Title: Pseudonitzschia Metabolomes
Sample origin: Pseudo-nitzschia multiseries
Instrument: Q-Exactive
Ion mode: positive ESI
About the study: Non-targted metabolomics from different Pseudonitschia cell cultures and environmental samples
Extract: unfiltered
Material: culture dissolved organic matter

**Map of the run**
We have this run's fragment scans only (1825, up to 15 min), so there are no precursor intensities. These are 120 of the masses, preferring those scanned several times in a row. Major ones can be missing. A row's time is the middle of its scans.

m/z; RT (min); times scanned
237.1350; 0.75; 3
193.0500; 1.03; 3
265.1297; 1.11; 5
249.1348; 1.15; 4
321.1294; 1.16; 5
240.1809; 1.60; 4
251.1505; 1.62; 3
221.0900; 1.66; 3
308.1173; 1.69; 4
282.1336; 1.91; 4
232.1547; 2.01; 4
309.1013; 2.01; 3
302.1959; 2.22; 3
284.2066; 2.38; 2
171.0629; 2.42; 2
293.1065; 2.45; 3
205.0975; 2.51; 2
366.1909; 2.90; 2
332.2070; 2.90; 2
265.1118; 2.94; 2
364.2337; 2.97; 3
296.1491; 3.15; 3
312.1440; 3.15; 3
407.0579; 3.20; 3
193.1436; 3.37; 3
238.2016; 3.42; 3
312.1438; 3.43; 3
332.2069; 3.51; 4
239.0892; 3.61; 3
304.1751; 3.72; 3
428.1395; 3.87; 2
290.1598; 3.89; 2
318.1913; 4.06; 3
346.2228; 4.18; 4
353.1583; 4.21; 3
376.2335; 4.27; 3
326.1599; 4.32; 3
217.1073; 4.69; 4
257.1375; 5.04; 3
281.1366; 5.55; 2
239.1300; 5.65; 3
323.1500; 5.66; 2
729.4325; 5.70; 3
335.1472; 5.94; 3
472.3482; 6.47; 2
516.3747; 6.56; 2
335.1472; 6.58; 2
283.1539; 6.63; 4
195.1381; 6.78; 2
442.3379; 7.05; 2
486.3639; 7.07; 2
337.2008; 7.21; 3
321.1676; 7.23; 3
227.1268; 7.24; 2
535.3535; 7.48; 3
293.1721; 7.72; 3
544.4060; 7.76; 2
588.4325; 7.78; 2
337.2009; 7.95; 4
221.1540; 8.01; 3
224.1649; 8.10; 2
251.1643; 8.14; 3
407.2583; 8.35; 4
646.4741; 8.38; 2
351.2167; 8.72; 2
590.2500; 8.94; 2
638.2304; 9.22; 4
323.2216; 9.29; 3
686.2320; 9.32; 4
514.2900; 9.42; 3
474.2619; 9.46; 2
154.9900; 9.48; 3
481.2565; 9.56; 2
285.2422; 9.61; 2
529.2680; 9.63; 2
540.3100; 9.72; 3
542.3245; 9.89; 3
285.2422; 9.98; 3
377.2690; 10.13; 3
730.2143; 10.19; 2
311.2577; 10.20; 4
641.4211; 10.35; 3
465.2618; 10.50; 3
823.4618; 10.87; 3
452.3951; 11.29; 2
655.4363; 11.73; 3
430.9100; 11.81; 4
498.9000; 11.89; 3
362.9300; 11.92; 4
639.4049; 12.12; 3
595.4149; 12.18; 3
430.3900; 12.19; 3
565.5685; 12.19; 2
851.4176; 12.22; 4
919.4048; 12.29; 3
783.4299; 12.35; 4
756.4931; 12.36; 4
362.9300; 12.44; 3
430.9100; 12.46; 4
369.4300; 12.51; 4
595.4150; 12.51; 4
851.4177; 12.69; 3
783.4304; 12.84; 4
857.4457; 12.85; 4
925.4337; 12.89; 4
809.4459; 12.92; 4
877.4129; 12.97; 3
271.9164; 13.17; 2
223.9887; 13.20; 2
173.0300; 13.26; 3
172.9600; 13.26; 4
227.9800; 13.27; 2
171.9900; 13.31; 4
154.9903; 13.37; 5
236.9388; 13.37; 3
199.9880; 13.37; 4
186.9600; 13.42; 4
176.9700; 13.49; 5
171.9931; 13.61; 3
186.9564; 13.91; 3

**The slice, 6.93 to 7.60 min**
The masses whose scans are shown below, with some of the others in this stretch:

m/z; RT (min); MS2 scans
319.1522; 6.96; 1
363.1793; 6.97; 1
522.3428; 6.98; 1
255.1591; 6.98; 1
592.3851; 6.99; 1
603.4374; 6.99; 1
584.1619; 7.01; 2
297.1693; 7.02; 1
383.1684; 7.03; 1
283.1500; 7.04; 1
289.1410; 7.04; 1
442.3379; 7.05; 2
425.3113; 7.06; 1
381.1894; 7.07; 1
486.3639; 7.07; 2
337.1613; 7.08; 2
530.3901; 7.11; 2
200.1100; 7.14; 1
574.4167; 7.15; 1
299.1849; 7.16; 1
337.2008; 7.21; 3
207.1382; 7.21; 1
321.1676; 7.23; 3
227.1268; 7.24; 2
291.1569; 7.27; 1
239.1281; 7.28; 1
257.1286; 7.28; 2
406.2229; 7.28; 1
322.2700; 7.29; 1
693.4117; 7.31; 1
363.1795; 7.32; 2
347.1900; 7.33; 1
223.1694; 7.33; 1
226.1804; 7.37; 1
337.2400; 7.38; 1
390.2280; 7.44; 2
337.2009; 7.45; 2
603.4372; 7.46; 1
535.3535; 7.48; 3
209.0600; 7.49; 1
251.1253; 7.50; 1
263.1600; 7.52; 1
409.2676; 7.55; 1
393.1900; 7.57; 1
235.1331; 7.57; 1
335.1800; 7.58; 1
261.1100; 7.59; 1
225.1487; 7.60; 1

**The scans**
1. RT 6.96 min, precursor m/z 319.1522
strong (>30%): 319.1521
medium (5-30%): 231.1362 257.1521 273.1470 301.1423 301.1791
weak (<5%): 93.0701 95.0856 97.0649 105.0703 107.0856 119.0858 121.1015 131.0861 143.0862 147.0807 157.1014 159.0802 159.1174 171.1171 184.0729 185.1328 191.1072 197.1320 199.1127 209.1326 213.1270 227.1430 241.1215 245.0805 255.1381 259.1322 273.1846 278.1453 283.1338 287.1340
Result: C16H24NaO5+; most likely C16H24O5 as [M+Na]+. No structure assigned.
Peak assignments: 93.0701 C7H9+; 95.0856 C7H11+; 97.0649 C6H9O+; 105.0703 C8H9+; 107.0856 C8H11+; 119.0858 C9H11+; 121.1015 C9H13+; 131.0861 C10H11+; 143.0862 C11H11+; 147.0807 C10H11O+; 157.1014 C12H13+; 159.0802 C11H11O+; 159.1174 C12H15+; 171.1171 C13H15+; 185.1328 C14H17+; 191.1072 C12H15O2+; 197.1320 C15H17+; 199.1127 C14H15O+; 213.1270 C15H17O+; 227.1430 C16H19O+; 231.1362 C13H20NaO2+; 257.1521 C15H22NaO2+; 273.1470 C15H22NaO3+; 301.1423 C16H22NaO4+; 319.1521 C16H24NaO5+ (precursor)

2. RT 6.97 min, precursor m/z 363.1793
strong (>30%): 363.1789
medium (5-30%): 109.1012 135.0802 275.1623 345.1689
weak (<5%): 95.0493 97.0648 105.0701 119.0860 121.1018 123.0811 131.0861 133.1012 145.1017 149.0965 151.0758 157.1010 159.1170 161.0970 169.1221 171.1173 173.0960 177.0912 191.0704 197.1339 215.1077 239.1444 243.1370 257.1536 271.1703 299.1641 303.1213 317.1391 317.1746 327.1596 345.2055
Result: C20H27O6+; most likely C20H26O6 as [M+H]+. No structure assigned. A better scan would help confirm this.
Peak assignments: 95.0493 C6H7O+; 97.0648 C6H9O+; 105.0701 C8H9+; 109.1012 C8H13+; 119.0860 C9H11+; 121.1018 C9H13+; 123.0811 C8H11O+; 131.0861 C10H11+; 133.1012 C10H13+; 135.0802 C9H11O+; 145.1017 C11H13+; 149.0965 C10H13O+; 151.0758 C9H11O2+; 157.1010 C12H13+; 159.1170 C12H15+; 161.0970 C11H13O+; 169.1221 C10H17O2+; 171.1173 C13H15+; 173.0960 C12H13O+; 177.0912 C11H13O2+; 191.0704 C11H11O3+; 215.1077 C14H15O2+; 239.1444 C17H19O+; 257.1536 C17H21O2+; 271.1703 C18H23O2+; 299.1641 C19H23O3+; 317.1391 C18H21O5+; 317.1746 C19H25O4+; 327.1596 C20H23O4+; 345.1689 C20H25O5+; 363.1789 C20H27O6+ (precursor)

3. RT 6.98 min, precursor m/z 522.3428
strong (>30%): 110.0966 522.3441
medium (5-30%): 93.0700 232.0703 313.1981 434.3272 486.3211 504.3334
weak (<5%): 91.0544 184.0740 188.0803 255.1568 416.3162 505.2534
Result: C29H48NO7+; most likely C29H47NO7 as [M+H]+. No structure assigned. A better scan would help confirm this.
Peak assignments: 91.0544 C7H7+; 93.0700 C7H9+; 110.0966 C7H12N+; 416.3162 C26H42NO3+; 434.3272 C26H44NO4+; 486.3211 C29H44NO5+; 504.3334 C29H46NO6+; 522.3441 C29H48NO7+ (precursor)

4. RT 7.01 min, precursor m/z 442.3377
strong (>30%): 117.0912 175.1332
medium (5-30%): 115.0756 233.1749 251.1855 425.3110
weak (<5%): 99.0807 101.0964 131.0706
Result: [M+NH4]+ of C21H44O8, probably PPG (7), CC(O)COC(C)COC(C)COC(C)COC(C)COC(C)COC(C)CO.
Peak assignments: 99.0807 C6H11O+; 101.0964 C6H13O+; 115.0756 C6H11O2+; 117.0912 C6H13O2+; 131.0706 C6H11O3+; 175.1332 C9H19O3+; 233.1749 C12H25O4+; 251.1855 C12H27O5+; 425.3110 C21H45O8+
Ranked candidates for C21H44O8 [M+NH4]+: PPG (7), CC(O)COC(C)COC(C)COC(C)COC(C)COC(C)COC(C)CO: 0.76; CC(O)COCC(C)OCC(C)OCC(C)OCC(C)OCC(C)OCC(C)O: 0.04; other: 0.20

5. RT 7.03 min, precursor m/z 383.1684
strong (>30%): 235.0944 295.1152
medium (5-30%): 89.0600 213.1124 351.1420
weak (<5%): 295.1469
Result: C17H28NaO8+; most likely C17H28O8 as [M+Na]+. No structure assigned.
Peak assignments: 89.0600 C4H9O2+; 213.1124 C11H17O4+; 235.0944 C11H16NaO4+; 295.1152 C13H20NaO6+; 351.1420 C16H24NaO7+

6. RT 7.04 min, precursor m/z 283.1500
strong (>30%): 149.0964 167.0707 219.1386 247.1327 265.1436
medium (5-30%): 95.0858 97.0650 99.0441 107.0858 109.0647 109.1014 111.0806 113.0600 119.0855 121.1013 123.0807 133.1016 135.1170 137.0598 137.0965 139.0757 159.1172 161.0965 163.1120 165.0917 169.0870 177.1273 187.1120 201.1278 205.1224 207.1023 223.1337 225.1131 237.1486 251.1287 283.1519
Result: Small ions: 165.0917 C10H13O2+, 159.1172 C12H15+, 133.1016 C10H13+, 121.1013 C9H13+, 119.0855 C9H11+, 113.0600 C6H9O2+, 111.0806 C7H11O+, 109.1014 C8H13+, 107.0858 C8H11+, 99.0441 C5H7O2+, 97.0650 C6H9O+, 95.0858 C7H11+. Formula: undetermined. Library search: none.

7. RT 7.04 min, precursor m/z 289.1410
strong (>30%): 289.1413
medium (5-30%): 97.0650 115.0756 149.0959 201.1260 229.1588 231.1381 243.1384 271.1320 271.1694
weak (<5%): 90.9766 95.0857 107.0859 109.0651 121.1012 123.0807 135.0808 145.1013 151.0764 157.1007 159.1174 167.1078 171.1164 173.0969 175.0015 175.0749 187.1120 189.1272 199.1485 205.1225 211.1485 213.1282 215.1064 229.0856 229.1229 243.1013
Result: C15H22NaO4+; most likely C15H22O4 as [M+Na]+. No structure assigned.
Peak assignments: 95.0857 C7H11+; 97.0650 C6H9O+; 107.0859 C8H11+; 109.0651 C7H9O+; 115.0756 C6H11O2+; 121.1012 C9H13+; 123.0807 C8H11O+; 135.0808 C9H11O+; 145.1013 C11H13+; 149.0959 C10H13O+; 151.0764 C9H11O2+; 157.1007 C12H13+; 159.1174 C12H15+; 167.1078 C10H15O2+; 171.1164 C13H15+; 173.0969 C12H13O+; 175.0749 C11H11O2+; 187.1120 C13H15O+; 189.1272 C13H17O+; 201.1260 C12H18NaO+; 205.1225 C13H17O2+; 213.1282 C15H17O+; 215.1064 C14H15O2+; 229.1229 C15H17O2+; 231.1381 C15H19O2+; 271.1320 C15H20NaO3+; 289.1413 C15H22NaO4+ (precursor)

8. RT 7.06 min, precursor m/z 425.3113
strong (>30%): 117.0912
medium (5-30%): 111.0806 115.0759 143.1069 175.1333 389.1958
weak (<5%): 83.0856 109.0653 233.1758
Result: Comes out with scan 4, and the two masses fit one molecule, C21H44O8, as [M+NH4]+ there and [M+H]+ here. [M+H]+ of C21H44O8; best candidate, uncertain: PPG (7), CC(O)COC(C)COC(C)COC(C)COC(C)COC(C)COC(C)CO.
Peak assignments: 83.0856 C6H11+; 109.0653 C7H9O+; 111.0806 C7H11O+; 115.0759 C6H11O2+; 117.0912 C6H13O2+; 143.1069 C8H15O2+; 175.1333 C9H19O3+; 233.1758 C12H25O4+
Ranked candidates for C21H44O8 [M+H]+: PPG (7), CC(O)COC(C)COC(C)COC(C)COC(C)COC(C)COC(C)CO: 0.66; CC(O)COCC(C)OCC(C)OCC(C)OCC(C)OCC(C)OCC(C)O: 0.07; OCCCOCCCOCCCOCCCOCCCOCCCOCCCO: 0.06; other: 0.21

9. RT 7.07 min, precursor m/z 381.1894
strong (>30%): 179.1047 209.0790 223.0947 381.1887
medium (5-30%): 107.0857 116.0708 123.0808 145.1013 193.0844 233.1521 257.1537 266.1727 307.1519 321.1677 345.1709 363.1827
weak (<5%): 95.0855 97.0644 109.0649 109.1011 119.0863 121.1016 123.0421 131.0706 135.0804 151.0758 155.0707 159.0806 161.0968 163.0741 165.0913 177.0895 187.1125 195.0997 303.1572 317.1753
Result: Neutral losses: C2H4O2 to 321.1677. Small ions: 155.0707 C8H11O3+, 145.1013 C11H13+, 135.0804 C9H11O+, 131.0706 C6H11O3+, 123.0808 C8H11O+, 121.1016 C9H13+, 119.0863 C9H11+, 116.0708 C5H10NO2+, 109.1011 C8H13+, 109.0649 C7H9O+, 107.0857 C8H11+, 95.0855 C7H11+. Tentative formulas, best first: C18H30NaO7+, score 0.20. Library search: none.

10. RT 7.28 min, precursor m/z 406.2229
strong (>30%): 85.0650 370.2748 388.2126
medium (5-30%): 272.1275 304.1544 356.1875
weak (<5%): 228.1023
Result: C22H32NO6+; most likely C22H31NO6 as [M+H]+. No structure assigned.
Peak assignments: 85.0650 C5H9O+; 228.1023 C14H14NO2+; 272.1275 C16H18NO3+; 304.1544 C17H22NO4+; 356.1875 C21H26NO4+; 388.2126 C22H30NO5+

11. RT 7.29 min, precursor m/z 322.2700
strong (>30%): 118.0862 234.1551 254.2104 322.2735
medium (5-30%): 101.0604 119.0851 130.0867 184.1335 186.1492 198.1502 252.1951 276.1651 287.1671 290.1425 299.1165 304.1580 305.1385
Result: Small ions: 119.0851 C9H11+, 118.0862 C5H12NO2+, 101.0604 C5H9O2+. Formula: undetermined. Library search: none.

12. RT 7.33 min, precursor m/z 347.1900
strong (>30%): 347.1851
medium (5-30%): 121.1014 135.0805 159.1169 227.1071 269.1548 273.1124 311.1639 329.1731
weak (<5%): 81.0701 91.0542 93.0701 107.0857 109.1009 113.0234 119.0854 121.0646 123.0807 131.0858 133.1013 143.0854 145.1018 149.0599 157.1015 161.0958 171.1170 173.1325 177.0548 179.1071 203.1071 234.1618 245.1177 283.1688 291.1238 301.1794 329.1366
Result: Small ions: 173.1325 C13H17+, 171.1170 C13H15+, 159.1169 C12H15+, 157.1015 C12H13+, 145.1018 C11H13+, 143.0854 C11H11+, 135.0805 C9H11O+, 133.1013 C10H13+, 131.0858 C10H11+, 123.0807 C8H11O+, 121.1014 C9H13+, 119.0854 C9H11+, 113.0234 C5H5O3+, 109.1009 C8H13+, 107.0857 C8H11+, 93.0701 C7H9+, 91.0542 C7H7+, 81.0701 C6H9+. Formula: undetermined. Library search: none.

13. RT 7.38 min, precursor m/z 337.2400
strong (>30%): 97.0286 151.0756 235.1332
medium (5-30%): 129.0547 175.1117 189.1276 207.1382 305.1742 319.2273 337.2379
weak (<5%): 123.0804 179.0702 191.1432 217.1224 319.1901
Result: Ion formula probably C20H33O4+.
Peak assignments: 97.0286 C5H5O2+; 123.0804 C8H11O+; 129.0547 C6H9O3+; 151.0756 C9H11O2+; 175.1117 C12H15O+; 179.0702 C10H11O3+; 189.1276 C13H17O+; 191.1432 C13H19O+; 207.1382 C13H19O2+; 235.1332 C14H19O3+; 319.2273 C20H31O3+; 337.2379 C20H33O4+ (precursor)

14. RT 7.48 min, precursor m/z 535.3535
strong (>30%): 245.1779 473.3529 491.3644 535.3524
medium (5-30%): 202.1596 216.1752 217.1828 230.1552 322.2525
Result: Ion formula probably C33H47N2O4+.
Peak assignments: 202.1596 C14H20N+; 216.1752 C15H22N+; 230.1552 C15H20NO+; 245.1779 C16H23NO+•; 322.2525 C23H32N+; 473.3529 C32H45N2O+; 491.3644 C32H47N2O2+; 535.3524 C33H47N2O4+ (precursor)

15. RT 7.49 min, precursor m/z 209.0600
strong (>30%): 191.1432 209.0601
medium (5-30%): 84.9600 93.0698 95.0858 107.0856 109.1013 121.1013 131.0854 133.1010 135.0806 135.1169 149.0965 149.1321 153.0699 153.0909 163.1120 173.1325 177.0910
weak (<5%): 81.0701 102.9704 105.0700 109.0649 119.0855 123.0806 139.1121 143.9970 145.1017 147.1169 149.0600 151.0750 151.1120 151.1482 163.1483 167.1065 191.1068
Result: Ion formula probably C14H9O2+. Much of the strong signal is not assigned to this ion.

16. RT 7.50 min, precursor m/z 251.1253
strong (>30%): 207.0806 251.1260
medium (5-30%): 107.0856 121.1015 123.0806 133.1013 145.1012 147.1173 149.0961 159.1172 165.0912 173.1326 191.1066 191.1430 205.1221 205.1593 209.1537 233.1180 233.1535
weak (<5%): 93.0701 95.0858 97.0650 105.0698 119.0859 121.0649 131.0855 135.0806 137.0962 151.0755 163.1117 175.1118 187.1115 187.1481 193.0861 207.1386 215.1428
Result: Ion formula probably C12H20NaO4+. A better scan would help confirm this.

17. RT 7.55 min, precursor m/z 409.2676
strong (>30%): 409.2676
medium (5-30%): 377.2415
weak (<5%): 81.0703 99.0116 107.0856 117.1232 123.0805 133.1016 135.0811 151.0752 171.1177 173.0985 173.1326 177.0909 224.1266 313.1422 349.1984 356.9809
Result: Neutral losses: CH4O to 377.2415. Small ions: 173.1326 C13H17+, 171.1177 C13H15+, 135.0811 C9H11O+, 133.1016 C10H13+, 123.0805 C8H11O+, 107.0856 C8H11+, 81.0703 C6H9+. Formula: undetermined. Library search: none.

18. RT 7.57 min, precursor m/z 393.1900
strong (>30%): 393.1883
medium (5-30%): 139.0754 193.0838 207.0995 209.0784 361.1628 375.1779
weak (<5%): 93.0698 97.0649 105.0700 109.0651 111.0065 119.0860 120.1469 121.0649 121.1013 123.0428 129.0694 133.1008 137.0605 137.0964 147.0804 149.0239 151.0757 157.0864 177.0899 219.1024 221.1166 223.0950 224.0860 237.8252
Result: Small ions: 157.0864 C8H13O3+, 137.0964 C9H13O+, 137.0605 C8H9O2+, 133.1008 C10H13+, 121.1013 C9H13+, 121.0649 C8H9O+, 119.0860 C9H11+, 109.0651 C7H9O+, 105.0700 C8H9+, 97.0649 C6H9O+, 93.0698 C7H9+. Tentative formulas, best first: C19H30NaO7+, score 0.23. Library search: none.

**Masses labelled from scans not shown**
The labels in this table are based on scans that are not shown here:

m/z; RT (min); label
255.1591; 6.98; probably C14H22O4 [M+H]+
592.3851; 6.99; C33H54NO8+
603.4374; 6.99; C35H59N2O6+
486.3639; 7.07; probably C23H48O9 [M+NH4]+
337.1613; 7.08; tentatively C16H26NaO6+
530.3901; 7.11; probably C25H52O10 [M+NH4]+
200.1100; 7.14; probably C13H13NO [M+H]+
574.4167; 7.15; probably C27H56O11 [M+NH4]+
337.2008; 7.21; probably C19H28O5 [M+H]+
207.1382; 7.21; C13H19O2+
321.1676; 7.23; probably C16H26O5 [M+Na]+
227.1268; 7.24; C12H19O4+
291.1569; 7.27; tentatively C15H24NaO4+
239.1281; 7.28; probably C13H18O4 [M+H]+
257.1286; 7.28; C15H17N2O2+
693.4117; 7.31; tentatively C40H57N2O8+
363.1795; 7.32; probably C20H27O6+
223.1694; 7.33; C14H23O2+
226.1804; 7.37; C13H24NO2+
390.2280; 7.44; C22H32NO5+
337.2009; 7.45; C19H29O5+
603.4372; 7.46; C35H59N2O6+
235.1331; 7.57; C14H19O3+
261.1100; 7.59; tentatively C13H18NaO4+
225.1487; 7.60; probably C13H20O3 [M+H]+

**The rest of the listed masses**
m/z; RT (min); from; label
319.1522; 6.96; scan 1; probably C16H24O5 [M+Na]+
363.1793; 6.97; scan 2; probably C20H26O6 [M+H]+
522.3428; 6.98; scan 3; probably C29H47NO7 [M+H]+
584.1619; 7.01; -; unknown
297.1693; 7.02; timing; probably [M+H]+ of the molecule that gives 319.1522 (C16H24O5)
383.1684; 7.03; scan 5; probably C17H28O8 [M+Na]+
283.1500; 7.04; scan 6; unknown
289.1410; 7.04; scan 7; probably C15H22O4 [M+Na]+
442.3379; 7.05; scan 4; likely PPG (7), C21H44O8 [M+NH4]+, usually a lab contaminant
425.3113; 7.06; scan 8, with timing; probably [M+H]+ of the molecule that gives 442.3379 (likely PPG (7)), usually a lab contaminant
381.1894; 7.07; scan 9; unknown
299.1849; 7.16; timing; probably [M+H]+ of the molecule that gives 321.1676 (C16H26O5)
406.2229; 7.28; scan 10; probably C22H31NO6 [M+H]+
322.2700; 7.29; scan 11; unknown
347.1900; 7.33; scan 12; unknown
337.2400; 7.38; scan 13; tentatively C20H33O4+
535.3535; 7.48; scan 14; tentatively C33H47N2O4+
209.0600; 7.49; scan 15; tentatively C14H9O2+ (the spectrum may be mixed)
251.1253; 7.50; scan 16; tentatively C12H20NaO4+
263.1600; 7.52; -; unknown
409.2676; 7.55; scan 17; unknown
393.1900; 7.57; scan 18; unknown
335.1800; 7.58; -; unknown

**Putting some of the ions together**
- At 6.96 min, 2 masses probably come from one molecule, C16H24O5: 319.1522 [M+Na]+ and 297.1693 [M+H]+.
- At 7.05 min, 2 masses probably come from one molecule, likely PPG (7) (C21H44O8), usually a lab contaminant: 442.3379 [M+NH4]+ and 425.3113 [M+H]+.
- At 7.23 min, 2 masses probably come from one molecule, C16H26O5: 321.1676 [M+Na]+ and 299.1849 [M+H]+.